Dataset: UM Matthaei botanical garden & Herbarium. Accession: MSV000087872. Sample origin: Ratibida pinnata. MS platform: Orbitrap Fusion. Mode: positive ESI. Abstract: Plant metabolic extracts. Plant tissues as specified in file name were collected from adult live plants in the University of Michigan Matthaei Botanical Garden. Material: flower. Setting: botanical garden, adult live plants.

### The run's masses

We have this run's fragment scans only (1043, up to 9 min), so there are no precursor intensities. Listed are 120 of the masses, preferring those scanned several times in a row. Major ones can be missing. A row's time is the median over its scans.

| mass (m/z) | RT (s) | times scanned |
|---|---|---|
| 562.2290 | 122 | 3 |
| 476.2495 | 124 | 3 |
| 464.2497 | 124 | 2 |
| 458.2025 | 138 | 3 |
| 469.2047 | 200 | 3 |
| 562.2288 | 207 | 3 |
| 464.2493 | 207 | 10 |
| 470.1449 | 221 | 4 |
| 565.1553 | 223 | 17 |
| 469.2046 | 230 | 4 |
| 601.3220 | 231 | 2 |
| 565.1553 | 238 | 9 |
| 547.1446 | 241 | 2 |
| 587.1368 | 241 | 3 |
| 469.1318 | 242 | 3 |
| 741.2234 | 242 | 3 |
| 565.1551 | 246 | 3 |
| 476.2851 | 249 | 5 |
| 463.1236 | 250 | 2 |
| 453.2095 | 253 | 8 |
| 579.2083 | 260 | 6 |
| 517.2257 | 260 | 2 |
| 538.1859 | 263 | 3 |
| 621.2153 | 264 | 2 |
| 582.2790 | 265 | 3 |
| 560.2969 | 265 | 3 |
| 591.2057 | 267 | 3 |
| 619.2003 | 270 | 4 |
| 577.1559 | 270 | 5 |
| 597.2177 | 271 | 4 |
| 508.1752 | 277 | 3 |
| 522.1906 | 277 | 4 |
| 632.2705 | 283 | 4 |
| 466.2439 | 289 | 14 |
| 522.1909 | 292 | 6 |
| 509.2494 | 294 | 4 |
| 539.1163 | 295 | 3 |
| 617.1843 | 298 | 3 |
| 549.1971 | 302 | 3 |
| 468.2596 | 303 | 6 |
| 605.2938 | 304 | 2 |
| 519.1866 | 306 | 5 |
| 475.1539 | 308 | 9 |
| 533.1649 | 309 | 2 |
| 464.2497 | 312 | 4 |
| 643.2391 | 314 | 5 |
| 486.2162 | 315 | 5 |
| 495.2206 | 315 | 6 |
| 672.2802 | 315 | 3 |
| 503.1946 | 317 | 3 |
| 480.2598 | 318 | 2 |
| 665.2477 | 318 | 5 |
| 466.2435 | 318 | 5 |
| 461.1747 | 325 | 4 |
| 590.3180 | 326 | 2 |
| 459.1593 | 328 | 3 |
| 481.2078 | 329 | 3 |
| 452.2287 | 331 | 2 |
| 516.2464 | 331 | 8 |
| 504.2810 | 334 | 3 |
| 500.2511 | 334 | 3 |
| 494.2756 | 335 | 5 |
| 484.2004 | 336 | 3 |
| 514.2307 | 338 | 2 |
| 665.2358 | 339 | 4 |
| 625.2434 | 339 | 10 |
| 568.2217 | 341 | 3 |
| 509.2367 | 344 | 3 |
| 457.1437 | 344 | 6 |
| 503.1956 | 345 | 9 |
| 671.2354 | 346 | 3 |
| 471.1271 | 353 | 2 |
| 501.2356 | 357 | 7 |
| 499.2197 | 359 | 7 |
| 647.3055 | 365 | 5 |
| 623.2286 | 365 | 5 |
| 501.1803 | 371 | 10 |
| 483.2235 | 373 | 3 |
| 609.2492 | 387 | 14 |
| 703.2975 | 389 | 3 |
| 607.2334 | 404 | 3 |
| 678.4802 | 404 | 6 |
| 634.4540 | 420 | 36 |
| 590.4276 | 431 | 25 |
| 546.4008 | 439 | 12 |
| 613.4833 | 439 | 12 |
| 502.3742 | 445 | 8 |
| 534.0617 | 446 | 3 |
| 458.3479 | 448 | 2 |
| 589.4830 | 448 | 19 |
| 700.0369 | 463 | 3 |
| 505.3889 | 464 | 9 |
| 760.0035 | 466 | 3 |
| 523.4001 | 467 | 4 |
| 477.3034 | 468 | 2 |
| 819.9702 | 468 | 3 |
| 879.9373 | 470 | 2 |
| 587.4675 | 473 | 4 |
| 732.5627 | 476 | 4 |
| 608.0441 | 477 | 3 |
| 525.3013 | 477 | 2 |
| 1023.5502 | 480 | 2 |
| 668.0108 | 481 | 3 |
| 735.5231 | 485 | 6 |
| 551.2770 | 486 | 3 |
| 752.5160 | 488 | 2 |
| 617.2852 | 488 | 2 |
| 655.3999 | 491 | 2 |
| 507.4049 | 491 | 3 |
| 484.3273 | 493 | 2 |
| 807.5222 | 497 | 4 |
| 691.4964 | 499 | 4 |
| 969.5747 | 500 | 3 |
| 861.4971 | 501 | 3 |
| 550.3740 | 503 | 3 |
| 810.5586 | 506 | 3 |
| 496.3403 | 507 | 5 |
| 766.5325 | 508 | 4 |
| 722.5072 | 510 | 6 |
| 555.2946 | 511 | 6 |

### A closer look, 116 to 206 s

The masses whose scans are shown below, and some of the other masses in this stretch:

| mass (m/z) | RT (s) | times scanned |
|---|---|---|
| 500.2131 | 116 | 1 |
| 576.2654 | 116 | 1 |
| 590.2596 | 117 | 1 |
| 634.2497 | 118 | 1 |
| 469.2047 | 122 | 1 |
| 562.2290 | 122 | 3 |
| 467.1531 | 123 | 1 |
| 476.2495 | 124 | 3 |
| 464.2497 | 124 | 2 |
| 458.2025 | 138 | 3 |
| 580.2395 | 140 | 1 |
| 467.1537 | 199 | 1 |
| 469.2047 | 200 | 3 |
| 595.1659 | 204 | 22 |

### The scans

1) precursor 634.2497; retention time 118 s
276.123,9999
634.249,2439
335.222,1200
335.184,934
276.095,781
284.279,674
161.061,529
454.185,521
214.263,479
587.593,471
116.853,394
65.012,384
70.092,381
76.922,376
Ion formula probably C31H40NO13+. Another ion of the same compound would help confirm this.
Fragment ions: m/z 161.061 C10H9O2+; m/z 276.123 C15H18NO4+; m/z 335.184 C19H27O5+; m/z 335.222 C20H31O4+; m/z 454.185 C25H28NO7+; m/z 634.249 precursor

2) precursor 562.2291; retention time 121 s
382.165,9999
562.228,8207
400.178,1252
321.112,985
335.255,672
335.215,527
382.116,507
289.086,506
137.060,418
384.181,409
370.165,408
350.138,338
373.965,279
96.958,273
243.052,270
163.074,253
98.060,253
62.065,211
Likely formula C28H35NO11 ([M+H]+, ion C28H36NO11+).
Fragment ions: m/z 137.060 C8H9O2+; m/z 289.086 C19H13O3+; m/z 321.112 C20H17O4+; m/z 370.165 C21H24NO5+; m/z 382.116 C17H20NO9+; m/z 382.165 C22H24NO5+; m/z 384.181 C22H26NO5+; m/z 400.178 C22H26NO6+; m/z 562.228 precursor

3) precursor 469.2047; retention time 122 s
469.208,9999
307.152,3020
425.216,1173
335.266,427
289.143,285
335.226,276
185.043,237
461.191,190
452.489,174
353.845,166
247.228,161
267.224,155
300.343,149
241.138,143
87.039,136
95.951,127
Losses from the precursor: CO2 to 425.216, C6H10O5 to 307.152.

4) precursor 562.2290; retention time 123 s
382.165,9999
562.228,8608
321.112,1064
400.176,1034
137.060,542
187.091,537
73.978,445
The ion is C28H36NO11+.
Fragment ions: m/z 137.060 C8H9O2+; m/z 321.112 C20H17O4+; m/z 382.165 C22H24NO5+; m/z 400.176 C22H26NO6+; m/z 562.228 precursor

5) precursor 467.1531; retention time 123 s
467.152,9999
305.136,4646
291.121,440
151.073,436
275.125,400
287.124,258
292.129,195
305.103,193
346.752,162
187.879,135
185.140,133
Ion formula probably C20H28NaO11+.
Fragment ions: m/z 151.073 C7H12NaO2+; m/z 275.125 C14H20NaO4+; m/z 287.124 C15H20NaO4+; m/z 291.121 C14H20NaO5+; m/z 305.103 C16H17O6+; m/z 305.136 C15H22NaO5+; m/z 467.152 precursor

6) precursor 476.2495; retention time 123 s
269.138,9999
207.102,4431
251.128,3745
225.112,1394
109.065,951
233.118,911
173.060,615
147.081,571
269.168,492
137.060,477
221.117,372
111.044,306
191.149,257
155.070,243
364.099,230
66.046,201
Likely formula C22H34O10 ([M+NH4]+, ion C22H38NO10+).
Fragment ions: m/z 109.065 C7H9O+; m/z 137.060 C8H9O2+; m/z 147.081 C10H11O+; m/z 173.060 C11H9O2+; m/z 207.102 C12H15O3+; m/z 225.112 C12H17O4+; m/z 233.118 C14H17O3+; m/z 251.128 C14H19O4+; m/z 269.138 C14H21O5+

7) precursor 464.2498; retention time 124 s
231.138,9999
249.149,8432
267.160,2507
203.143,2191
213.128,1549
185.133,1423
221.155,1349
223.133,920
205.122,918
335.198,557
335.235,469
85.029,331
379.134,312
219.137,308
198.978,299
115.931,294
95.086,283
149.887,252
Likely formula C21H34O10 ([M+NH4]+, ion C21H38NO10+). Class: Prenol lipids.
Fragment ions: m/z 185.133 C14H17+; m/z 203.143 C14H19O+; m/z 205.122 C13H17O2+; m/z 213.128 C15H17O+; m/z 221.155 C14H21O2+; m/z 223.133 C13H19O3+; m/z 231.138 C15H19O2+; m/z 249.149 C15H21O3+; m/z 267.160 C15H23O4+

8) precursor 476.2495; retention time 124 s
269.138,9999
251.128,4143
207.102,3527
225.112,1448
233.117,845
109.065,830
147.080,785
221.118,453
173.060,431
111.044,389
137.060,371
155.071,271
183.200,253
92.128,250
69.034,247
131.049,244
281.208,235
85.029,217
Likely formula C22H34O10 ([M+NH4]+, ion C22H38NO10+).
Fragment ions: m/z 109.065 C7H9O+; m/z 147.080 C10H11O+; m/z 173.060 C11H9O2+; m/z 207.102 C12H15O3+; m/z 221.118 C13H17O3+; m/z 225.112 C12H17O4+; m/z 233.117 C14H17O3+; m/z 251.128 C14H19O4+; m/z 269.138 C14H21O5+

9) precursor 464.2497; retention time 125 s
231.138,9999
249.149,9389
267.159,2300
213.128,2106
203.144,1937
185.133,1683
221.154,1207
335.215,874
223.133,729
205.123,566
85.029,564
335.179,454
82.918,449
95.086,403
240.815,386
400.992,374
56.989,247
Likely formula C21H34O10 ([M+NH4]+, ion C21H38NO10+). Class: Prenol lipids.
Fragment ions: m/z 85.029 C4H5O2+; m/z 95.086 C7H11+; m/z 185.133 C14H17+; m/z 203.144 C14H19O+; m/z 205.123 C13H17O2+; m/z 213.128 C15H17O+; m/z 221.154 C14H21O2+; m/z 223.133 C13H19O3+; m/z 231.138 C15H19O2+; m/z 249.149 C15H21O3+; m/z 267.159 C15H23O4+

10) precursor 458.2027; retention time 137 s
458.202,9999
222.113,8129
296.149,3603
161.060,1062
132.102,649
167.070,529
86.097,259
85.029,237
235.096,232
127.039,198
Ion formula probably C21H32NO10+.
Fragment ions: m/z 132.102 C6H14NO2+; m/z 161.060 C10H9O2+; m/z 167.070 C9H11O3+; m/z 222.113 C12H16NO3+; m/z 296.149 C15H22NO5+; m/z 458.202 precursor

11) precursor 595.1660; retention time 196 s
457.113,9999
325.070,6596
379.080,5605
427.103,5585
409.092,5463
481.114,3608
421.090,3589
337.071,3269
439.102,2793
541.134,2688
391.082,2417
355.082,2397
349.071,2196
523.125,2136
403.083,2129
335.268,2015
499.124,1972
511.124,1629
[M+H]+ of Vicenin 2 (C27H30O15); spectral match. O=c1cc(-c2ccc(O)cc2)oc2c(C3OC(CO)C(O)C(O)C3O)c(O)c(C3OC(CO)C(O)C(O)C3O)c(O)c12 The isomer 5,7-dihydroxy-3-(4-hydroxyphenyl)-6,8-bis[3,4,5-trihydroxy-6-(hydroxymethyl)oxan-2-yl]chromen-4-one (O=c1c(-c2ccc(O)cc2)coc2c(C3OC(CO)C(O)C(O)C3O)c(O)c(C3OC(CO)C(O)C(O)C3O)c(O)c12) fits about as well.
Fragment ions: m/z 325.070 C18H13O6+; m/z 337.071 C19H13O6+; m/z 355.082 C19H15O7+; m/z 427.103 C22H19O9+; m/z 457.113 C23H21O10+; m/z 481.114 C25H21O10+; m/z 499.124 C25H23O11+; m/z 511.124 C26H23O11+; m/z 523.125 C27H23O11+; m/z 541.134 C27H25O12+

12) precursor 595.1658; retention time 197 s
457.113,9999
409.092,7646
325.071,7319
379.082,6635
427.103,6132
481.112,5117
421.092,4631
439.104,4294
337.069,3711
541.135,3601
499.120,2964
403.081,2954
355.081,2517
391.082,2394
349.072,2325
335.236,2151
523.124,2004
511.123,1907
Putatively Vicenin 2 (C27H30O15, [M+H]+): O=c1cc(-c2ccc(O)cc2)oc2c(C3OC(CO)C(O)C(O)C3O)c(O)c(C3OC(CO)C(O)C(O)C3O)c(O)c12 The isomer 5,7-dihydroxy-3-(4-hydroxyphenyl)-6,8-bis[3,4,5-trihydroxy-6-(hydroxymethyl)oxan-2-yl]chromen-4-one (O=c1c(-c2ccc(O)cc2)coc2c(C3OC(CO)C(O)C(O)C3O)c(O)c(C3OC(CO)C(O)C(O)C3O)c(O)c12) fits about as well. Compound class: Flavonoids.
Fragment ions: m/z 325.071 C18H13O6+; m/z 355.081 C19H15O7+; m/z 427.103 C22H19O9+; m/z 457.113 C23H21O10+; m/z 481.112 C25H21O10+; m/z 511.123 C26H23O11+; m/z 523.124 C27H23O11+; m/z 541.135 C27H25O12+

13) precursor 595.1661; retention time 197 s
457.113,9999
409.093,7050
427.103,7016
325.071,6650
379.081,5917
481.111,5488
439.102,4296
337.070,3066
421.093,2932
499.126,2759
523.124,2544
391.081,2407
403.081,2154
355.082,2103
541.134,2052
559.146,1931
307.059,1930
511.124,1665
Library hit: Vicenin 2; C27H30O15; [M+H]+; O=c1cc(-c2ccc(O)cc2)oc2c(C3OC(CO)C(O)C(O)C3O)c(O)c(C3OC(CO)C(O)C(O)C3O)c(O)c12. The isomer 5,7-dihydroxy-3-(4-hydroxyphenyl)-6,8-bis[3,4,5-trihydroxy-6-(hydroxymethyl)oxan-2-yl]chromen-4-one (O=c1c(-c2ccc(O)cc2)coc2c(C3OC(CO)C(O)C(O)C3O)c(O)c(C3OC(CO)C(O)C(O)C3O)c(O)c12) fits about as well.
Fragment ions: m/z 307.059 C18H11O5+; m/z 325.071 C18H13O6+; m/z 337.070 C19H13O6+; m/z 355.082 C19H15O7+; m/z 427.103 C22H19O9+; m/z 457.113 C23H21O10+; m/z 481.111 C25H21O10+; m/z 499.126 C25H23O11+; m/z 511.124 C26H23O11+; m/z 523.124 C27H23O11+; m/z 541.134 C27H25O12+; m/z 559.146 C27H27O13+

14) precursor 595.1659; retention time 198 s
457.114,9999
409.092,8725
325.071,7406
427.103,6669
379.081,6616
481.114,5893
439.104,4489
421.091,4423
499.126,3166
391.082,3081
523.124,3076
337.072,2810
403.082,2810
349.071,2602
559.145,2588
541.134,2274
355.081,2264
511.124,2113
Neutral formula C27H30O15 ([M+H]+); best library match Vicenin 2, SMILES O=c1cc(-c2ccc(O)cc2)oc2c(C3OC(CO)C(O)C(O)C3O)c(O)c(C3OC(CO)C(O)C(O)C3O)c(O)c12. No standard was run, so an isomer is possible.
Fragment ions: m/z 325.071 C18H13O6+; m/z 337.072 C19H13O6+; m/z 355.081 C19H15O7+; m/z 427.103 C22H19O9+; m/z 457.114 C23H21O10+; m/z 481.114 C25H21O10+; m/z 499.126 C25H23O11+; m/z 511.124 C26H23O11+; m/z 523.124 C27H23O11+; m/z 541.134 C27H25O12+; m/z 559.145 C27H27O13+

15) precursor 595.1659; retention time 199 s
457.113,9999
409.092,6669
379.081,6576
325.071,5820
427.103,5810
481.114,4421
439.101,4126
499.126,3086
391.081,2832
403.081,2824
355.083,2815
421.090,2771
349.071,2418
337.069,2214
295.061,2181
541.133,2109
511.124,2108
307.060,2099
Level 2: Vicenin 2 | C27H30O15 | [M+H]+ | O=c1cc(-c2ccc(O)cc2)oc2c(C3OC(CO)C(O)C(O)C3O)c(O)c(C3OC(CO)C(O)C(O)C3O)c(O)c12 Ambiguous: 5,7-dihydroxy-3-(4-hydroxyphenyl)-6,8-bis[3,4,5-trihydroxy-6-(hydroxymethyl)oxan-2-yl]chromen-4-one (O=c1c(-c2ccc(O)cc2)coc2c(C3OC(CO)C(O)C(O)C3O)c(O)c(C3OC(CO)C(O)C(O)C3O)c(O)c12) fits too. Compound class: Phenylpropanoids and polyketides / Flavonoids.
Fragment ions: m/z 295.061 C17H11O5+; m/z 307.060 C18H11O5+; m/z 325.071 C18H13O6+; m/z 355.083 C19H15O7+; m/z 427.103 C22H19O9+; m/z 457.113 C23H21O10+; m/z 481.114 C25H21O10+; m/z 499.126 C25H23O11+; m/z 511.124 C26H23O11+; m/z 541.133 C27H25O12+

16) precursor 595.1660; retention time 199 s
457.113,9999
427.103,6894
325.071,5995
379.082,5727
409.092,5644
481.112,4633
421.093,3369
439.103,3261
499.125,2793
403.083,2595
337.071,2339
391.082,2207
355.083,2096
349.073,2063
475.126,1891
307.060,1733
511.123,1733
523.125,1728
[M+H]+, C27H30O15, O=c1cc(-c2ccc(O)cc2)oc2c(C3OC(CO)C(O)C(O)C3O)c(O)c(C3OC(CO)C(O)C(O)C3O)c(O)c12, Vicenin 2 [level 2] The isomer 5,7-dihydroxy-3-(4-hydroxyphenyl)-6,8-bis[3,4,5-trihydroxy-6-(hydroxymethyl)oxan-2-yl]chromen-4-one (O=c1c(-c2ccc(O)cc2)coc2c(C3OC(CO)C(O)C(O)C3O)c(O)c(C3OC(CO)C(O)C(O)C3O)c(O)c12) fits about as well.
Fragment ions: m/z 307.060 C18H11O5+; m/z 325.071 C18H13O6+; m/z 337.071 C19H13O6+; m/z 355.083 C19H15O7+; m/z 427.103 C22H19O9+; m/z 457.113 C23H21O10+; m/z 481.112 C25H21O10+; m/z 499.125 C25H23O11+; m/z 511.123 C26H23O11+; m/z 523.125 C27H23O11+

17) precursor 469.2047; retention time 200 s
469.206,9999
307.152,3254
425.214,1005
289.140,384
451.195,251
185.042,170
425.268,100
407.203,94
Likely formula C21H34O10 ([M+Na]+, ion C21H34NaO10+).
Fragment ions: m/z 185.042 C6H10NaO5+; m/z 289.140 C15H22NaO4+; m/z 307.152 C15H24NaO5+; m/z 425.214 C20H34NaO8+; m/z 451.195 C21H32NaO9+; m/z 469.206 precursor

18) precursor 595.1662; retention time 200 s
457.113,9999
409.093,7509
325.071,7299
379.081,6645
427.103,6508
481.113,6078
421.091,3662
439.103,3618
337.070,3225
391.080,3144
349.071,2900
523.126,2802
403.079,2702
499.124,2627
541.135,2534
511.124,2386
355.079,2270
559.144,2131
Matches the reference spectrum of Vicenin 2. Formula C27H30O15, ion [M+H]+, structure O=c1cc(-c2ccc(O)cc2)oc2c(C3OC(CO)C(O)C(O)C3O)c(O)c(C3OC(CO)C(O)C(O)C3O)c(O)c12.
Fragment ions: m/z 325.071 C18H13O6+; m/z 337.070 C19H13O6+; m/z 427.103 C22H19O9+; m/z 457.113 C23H21O10+; m/z 481.113 C25H21O10+; m/z 499.124 C25H23O11+; m/z 511.124 C26H23O11+; m/z 523.126 C27H23O11+; m/z 541.135 C27H25O12+; m/z 559.144 C27H27O13+

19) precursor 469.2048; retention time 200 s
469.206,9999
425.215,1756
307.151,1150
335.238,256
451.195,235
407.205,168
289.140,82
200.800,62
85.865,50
Likely formula C21H34O10 ([M+Na]+, ion C21H34NaO10+).
Fragment ions: m/z 289.140 C15H22NaO4+; m/z 307.151 C15H24NaO5+; m/z 407.205 C20H32NaO7+; m/z 425.215 C20H34NaO8+; m/z 451.195 C21H32NaO9+; m/z 469.206 precursor

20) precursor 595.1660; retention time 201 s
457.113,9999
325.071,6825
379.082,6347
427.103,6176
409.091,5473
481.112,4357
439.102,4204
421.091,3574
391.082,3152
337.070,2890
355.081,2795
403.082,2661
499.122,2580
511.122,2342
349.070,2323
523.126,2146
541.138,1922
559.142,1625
Level 2: Vicenin 2 | C27H30O15 | [M+H]+ | O=c1cc(-c2ccc(O)cc2)oc2c(C3OC(CO)C(O)C(O)C3O)c(O)c(C3OC(CO)C(O)C(O)C3O)c(O)c12.
Fragment ions: m/z 325.071 C18H13O6+; m/z 337.070 C19H13O6+; m/z 355.081 C19H15O7+; m/z 427.103 C22H19O9+; m/z 457.113 C23H21O10+; m/z 481.112 C25H21O10+; m/z 499.122 C25H23O11+; m/z 511.122 C26H23O11+; m/z 523.126 C27H23O11+

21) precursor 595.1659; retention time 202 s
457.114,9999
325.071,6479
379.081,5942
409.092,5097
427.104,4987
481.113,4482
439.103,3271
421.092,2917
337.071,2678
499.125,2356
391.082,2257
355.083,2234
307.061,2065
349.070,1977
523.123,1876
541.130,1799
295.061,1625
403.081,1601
Level 2: Vicenin 2 | C27H30O15 | [M+H]+ | O=c1cc(-c2ccc(O)cc2)oc2c(C3OC(CO)C(O)C(O)C3O)c(O)c(C3OC(CO)C(O)C(O)C3O)c(O)c12.
Fragment ions: m/z 295.061 C17H11O5+; m/z 307.061 C18H11O5+; m/z 325.071 C18H13O6+; m/z 337.071 C19H13O6+; m/z 355.083 C19H15O7+; m/z 427.104 C22H19O9+; m/z 457.114 C23H21O10+; m/z 481.113 C25H21O10+; m/z 499.125 C25H23O11+; m/z 523.123 C27H23O11+

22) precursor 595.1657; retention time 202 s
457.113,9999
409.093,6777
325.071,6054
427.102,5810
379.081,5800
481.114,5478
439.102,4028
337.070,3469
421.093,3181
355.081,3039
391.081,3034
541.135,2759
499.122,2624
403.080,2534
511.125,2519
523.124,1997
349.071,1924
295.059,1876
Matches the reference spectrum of Vicenin 2. Formula C27H30O15, ion [M+H]+, structure O=c1cc(-c2ccc(O)cc2)oc2c(C3OC(CO)C(O)C(O)C3O)c(O)c(C3OC(CO)C(O)C(O)C3O)c(O)c12. Belongs to Phenylpropanoids and polyketides > Flavonoids.
Fragment ions: m/z 295.059 C17H11O5+; m/z 325.071 C18H13O6+; m/z 337.070 C19H13O6+; m/z 355.081 C19H15O7+; m/z 427.102 C22H19O9+; m/z 457.113 C23H21O10+; m/z 481.114 C25H21O10+; m/z 499.122 C25H23O11+; m/z 511.125 C26H23O11+; m/z 523.124 C27H23O11+; m/z 541.135 C27H25O12+

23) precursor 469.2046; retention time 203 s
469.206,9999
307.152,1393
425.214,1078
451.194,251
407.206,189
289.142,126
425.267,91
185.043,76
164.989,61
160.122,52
Likely formula C21H34O10 ([M+Na]+, ion C21H34NaO10+).
Fragment ions: m/z 185.043 C6H10NaO5+; m/z 289.142 C15H22NaO4+; m/z 307.152 C15H24NaO5+; m/z 407.206 C20H32NaO7+; m/z 425.214 C20H34NaO8+; m/z 451.194 C21H32NaO9+; m/z 469.206 precursor

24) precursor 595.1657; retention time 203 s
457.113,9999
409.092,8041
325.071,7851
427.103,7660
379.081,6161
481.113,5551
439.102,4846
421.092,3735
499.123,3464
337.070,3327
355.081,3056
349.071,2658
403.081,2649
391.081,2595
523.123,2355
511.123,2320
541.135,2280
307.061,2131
C27H30O15, seen as [M+H]+. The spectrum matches Vicenin 2, O=c1cc(-c2ccc(O)cc2)oc2c(C3OC(CO)C(O)C(O)C3O)c(O)c(C3OC(CO)C(O)C(O)C3O)c(O)c12 (MSI level 2).
Fragment ions: m/z 307.061 C18H11O5+; m/z 325.071 C18H13O6+; m/z 337.070 C19H13O6+; m/z 355.081 C19H15O7+; m/z 427.103 C22H19O9+; m/z 457.113 C23H21O10+; m/z 481.113 C25H21O10+; m/z 499.123 C25H23O11+; m/z 511.123 C26H23O11+; m/z 523.123 C27H23O11+; m/z 541.135 C27H25O12+

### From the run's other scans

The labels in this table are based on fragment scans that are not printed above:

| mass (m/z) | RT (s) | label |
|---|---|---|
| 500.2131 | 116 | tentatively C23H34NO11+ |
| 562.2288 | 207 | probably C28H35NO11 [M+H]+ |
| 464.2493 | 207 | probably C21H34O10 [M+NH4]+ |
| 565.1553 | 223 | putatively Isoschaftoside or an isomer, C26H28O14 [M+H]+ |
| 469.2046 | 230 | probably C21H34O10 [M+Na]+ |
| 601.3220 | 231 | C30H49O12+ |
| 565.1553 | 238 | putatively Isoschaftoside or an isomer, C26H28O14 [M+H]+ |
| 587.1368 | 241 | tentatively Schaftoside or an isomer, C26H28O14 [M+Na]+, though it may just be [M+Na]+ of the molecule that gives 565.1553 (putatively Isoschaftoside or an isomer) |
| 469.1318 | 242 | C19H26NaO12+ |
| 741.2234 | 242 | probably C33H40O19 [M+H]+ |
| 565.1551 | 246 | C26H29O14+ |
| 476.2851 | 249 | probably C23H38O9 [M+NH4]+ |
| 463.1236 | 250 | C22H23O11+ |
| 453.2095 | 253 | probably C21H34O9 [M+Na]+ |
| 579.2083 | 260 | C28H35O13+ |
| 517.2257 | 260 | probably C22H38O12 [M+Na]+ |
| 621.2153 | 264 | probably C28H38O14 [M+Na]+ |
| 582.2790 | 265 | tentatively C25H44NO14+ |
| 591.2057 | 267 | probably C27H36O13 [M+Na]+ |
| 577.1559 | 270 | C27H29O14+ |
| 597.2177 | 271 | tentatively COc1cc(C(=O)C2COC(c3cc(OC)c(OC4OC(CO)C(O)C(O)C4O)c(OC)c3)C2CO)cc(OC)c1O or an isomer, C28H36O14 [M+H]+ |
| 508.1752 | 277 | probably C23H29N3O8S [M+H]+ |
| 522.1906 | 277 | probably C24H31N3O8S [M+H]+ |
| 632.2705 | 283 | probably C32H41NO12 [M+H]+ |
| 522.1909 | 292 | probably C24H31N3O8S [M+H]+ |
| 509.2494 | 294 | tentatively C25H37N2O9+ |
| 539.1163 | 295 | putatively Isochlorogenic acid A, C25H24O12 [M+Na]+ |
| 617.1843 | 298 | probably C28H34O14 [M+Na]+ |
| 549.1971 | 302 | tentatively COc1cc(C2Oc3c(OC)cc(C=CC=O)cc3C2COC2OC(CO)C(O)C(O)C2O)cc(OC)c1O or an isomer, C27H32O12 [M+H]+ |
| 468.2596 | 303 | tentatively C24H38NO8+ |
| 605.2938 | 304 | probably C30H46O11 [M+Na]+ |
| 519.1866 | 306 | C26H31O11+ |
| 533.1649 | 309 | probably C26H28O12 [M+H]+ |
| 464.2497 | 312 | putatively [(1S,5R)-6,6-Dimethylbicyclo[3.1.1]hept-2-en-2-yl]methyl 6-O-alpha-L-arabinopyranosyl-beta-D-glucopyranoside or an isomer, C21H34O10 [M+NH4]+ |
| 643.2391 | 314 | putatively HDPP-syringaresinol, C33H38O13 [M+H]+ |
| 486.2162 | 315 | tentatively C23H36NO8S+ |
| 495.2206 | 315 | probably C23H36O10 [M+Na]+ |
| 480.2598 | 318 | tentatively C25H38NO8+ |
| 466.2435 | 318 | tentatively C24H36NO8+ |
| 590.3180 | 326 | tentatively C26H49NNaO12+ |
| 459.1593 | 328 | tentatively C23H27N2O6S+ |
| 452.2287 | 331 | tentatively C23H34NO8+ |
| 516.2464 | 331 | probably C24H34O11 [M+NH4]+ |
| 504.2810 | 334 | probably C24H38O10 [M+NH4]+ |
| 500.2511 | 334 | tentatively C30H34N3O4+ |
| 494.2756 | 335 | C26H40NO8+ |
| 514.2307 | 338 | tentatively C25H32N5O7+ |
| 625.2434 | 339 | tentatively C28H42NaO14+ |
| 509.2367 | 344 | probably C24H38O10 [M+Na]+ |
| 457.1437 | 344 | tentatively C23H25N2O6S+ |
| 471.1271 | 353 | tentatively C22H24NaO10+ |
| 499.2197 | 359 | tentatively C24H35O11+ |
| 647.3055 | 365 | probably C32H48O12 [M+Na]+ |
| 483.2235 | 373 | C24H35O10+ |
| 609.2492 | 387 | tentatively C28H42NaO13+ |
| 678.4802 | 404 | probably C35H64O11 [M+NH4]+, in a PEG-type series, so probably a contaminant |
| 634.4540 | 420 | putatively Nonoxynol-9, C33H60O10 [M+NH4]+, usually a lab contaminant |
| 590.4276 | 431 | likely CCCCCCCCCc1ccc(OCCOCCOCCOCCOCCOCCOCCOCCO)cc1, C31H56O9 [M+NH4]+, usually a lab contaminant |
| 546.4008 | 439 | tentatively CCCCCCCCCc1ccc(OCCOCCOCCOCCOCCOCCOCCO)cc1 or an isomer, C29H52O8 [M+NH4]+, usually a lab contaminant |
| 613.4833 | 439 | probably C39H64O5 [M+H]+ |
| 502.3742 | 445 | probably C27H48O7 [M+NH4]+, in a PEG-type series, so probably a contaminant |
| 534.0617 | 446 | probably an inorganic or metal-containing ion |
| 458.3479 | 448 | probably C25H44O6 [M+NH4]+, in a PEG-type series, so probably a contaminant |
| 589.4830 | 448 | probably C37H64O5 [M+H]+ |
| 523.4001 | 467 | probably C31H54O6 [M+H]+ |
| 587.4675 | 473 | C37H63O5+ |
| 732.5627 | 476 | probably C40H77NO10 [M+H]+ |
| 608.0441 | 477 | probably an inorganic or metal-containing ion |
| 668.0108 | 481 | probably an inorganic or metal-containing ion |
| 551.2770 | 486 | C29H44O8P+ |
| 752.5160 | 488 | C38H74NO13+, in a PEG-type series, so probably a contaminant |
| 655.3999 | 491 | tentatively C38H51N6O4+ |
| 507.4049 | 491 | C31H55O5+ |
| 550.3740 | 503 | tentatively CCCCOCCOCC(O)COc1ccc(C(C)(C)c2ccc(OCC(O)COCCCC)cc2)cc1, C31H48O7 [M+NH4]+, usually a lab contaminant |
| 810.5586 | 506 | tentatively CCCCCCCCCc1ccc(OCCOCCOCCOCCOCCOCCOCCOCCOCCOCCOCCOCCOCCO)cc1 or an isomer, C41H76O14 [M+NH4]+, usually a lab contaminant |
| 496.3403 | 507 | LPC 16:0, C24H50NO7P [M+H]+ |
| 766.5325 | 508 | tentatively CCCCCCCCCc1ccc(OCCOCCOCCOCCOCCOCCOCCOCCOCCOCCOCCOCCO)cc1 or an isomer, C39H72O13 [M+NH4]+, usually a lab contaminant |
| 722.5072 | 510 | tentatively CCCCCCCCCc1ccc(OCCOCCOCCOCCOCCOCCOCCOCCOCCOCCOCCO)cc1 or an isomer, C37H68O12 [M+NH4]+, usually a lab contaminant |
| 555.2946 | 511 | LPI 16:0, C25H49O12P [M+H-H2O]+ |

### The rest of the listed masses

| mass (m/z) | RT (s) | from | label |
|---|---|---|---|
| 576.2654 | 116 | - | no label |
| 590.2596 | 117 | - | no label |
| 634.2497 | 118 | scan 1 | tentatively C31H40NO13+ |
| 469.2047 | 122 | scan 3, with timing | probably [M+Na]+ of the molecule that gives 464.2497 (C21H34O10) |
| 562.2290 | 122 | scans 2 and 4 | probably C28H35NO11 [M+H]+ |
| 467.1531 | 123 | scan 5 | tentatively C20H28NaO11+ |
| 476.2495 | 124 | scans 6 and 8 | probably C22H34O10 [M+NH4]+ |
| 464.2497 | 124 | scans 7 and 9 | probably C21H34O10 [M+NH4]+ |
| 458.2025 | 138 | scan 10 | tentatively C21H32NO10+ |
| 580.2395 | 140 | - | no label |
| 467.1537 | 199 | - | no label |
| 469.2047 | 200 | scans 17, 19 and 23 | probably C21H34O10 [M+Na]+ |
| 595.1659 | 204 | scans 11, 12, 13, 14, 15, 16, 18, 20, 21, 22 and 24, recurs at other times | putatively Vicenin 2 or an isomer, C27H30O15 [M+H]+ (perhaps background, or a peak's tail) |
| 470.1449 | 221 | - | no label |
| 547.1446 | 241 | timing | probably [M+H-H2O]+ of the molecule that gives 565.1553 (putatively Isoschaftoside or an isomer) |
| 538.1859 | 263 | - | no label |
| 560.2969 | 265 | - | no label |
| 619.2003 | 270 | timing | probably [M+Na]+ of the molecule that gives 597.2177 (C28H36O14) |
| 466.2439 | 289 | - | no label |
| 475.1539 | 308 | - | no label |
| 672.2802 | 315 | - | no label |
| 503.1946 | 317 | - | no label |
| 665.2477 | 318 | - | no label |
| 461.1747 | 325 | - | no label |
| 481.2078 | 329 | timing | probably [M+H-H2O]+ of the molecule that gives 516.2464 (C24H34O11) |
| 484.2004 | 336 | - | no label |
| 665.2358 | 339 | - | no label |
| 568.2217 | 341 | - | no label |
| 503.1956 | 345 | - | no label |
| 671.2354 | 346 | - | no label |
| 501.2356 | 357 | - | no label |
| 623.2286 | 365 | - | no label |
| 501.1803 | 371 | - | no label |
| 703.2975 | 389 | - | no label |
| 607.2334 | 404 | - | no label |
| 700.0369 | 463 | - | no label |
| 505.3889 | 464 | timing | probably [M+H-H2O]+ of the molecule that gives 523.4001 (C31H54O6) |
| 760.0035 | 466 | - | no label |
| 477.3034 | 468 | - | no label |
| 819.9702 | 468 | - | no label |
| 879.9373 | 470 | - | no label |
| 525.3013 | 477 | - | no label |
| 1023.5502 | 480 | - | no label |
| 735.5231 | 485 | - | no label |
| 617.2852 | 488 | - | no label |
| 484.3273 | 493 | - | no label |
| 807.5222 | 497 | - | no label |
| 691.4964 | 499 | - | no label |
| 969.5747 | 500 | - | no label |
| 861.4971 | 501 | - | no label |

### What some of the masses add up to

- At 124 s, 2 masses probably come from one molecule, C21H34O10: 464.2497 [M+NH4]+ and 469.2047 [M+Na]+.
- At 238 s, 2 masses probably come from one molecule, putatively Isoschaftoside or an isomer (C26H28O14): 565.1553 [M+H]+ and 547.1446 [M+H-H2O]+.
- At 271 s, 2 masses probably come from one molecule, tentatively COc1cc(C(=O)C2COC(c3cc(OC)c(OC4OC(CO)C(O)C(O)C4O)c(OC)c3)C2CO)cc(OC)c1O or an isomer (C28H36O14): 597.2177 [M+H]+ and 619.2003 [M+Na]+.
- At 331 s, 2 masses probably come from one molecule, C24H34O11: 516.2464 [M+NH4]+ and 481.2078 [M+H-H2O]+.
- At 467 s, 2 masses probably come from one molecule, C31H54O6: 523.4001 [M+H]+ and 505.3889 [M+H-H2O]+.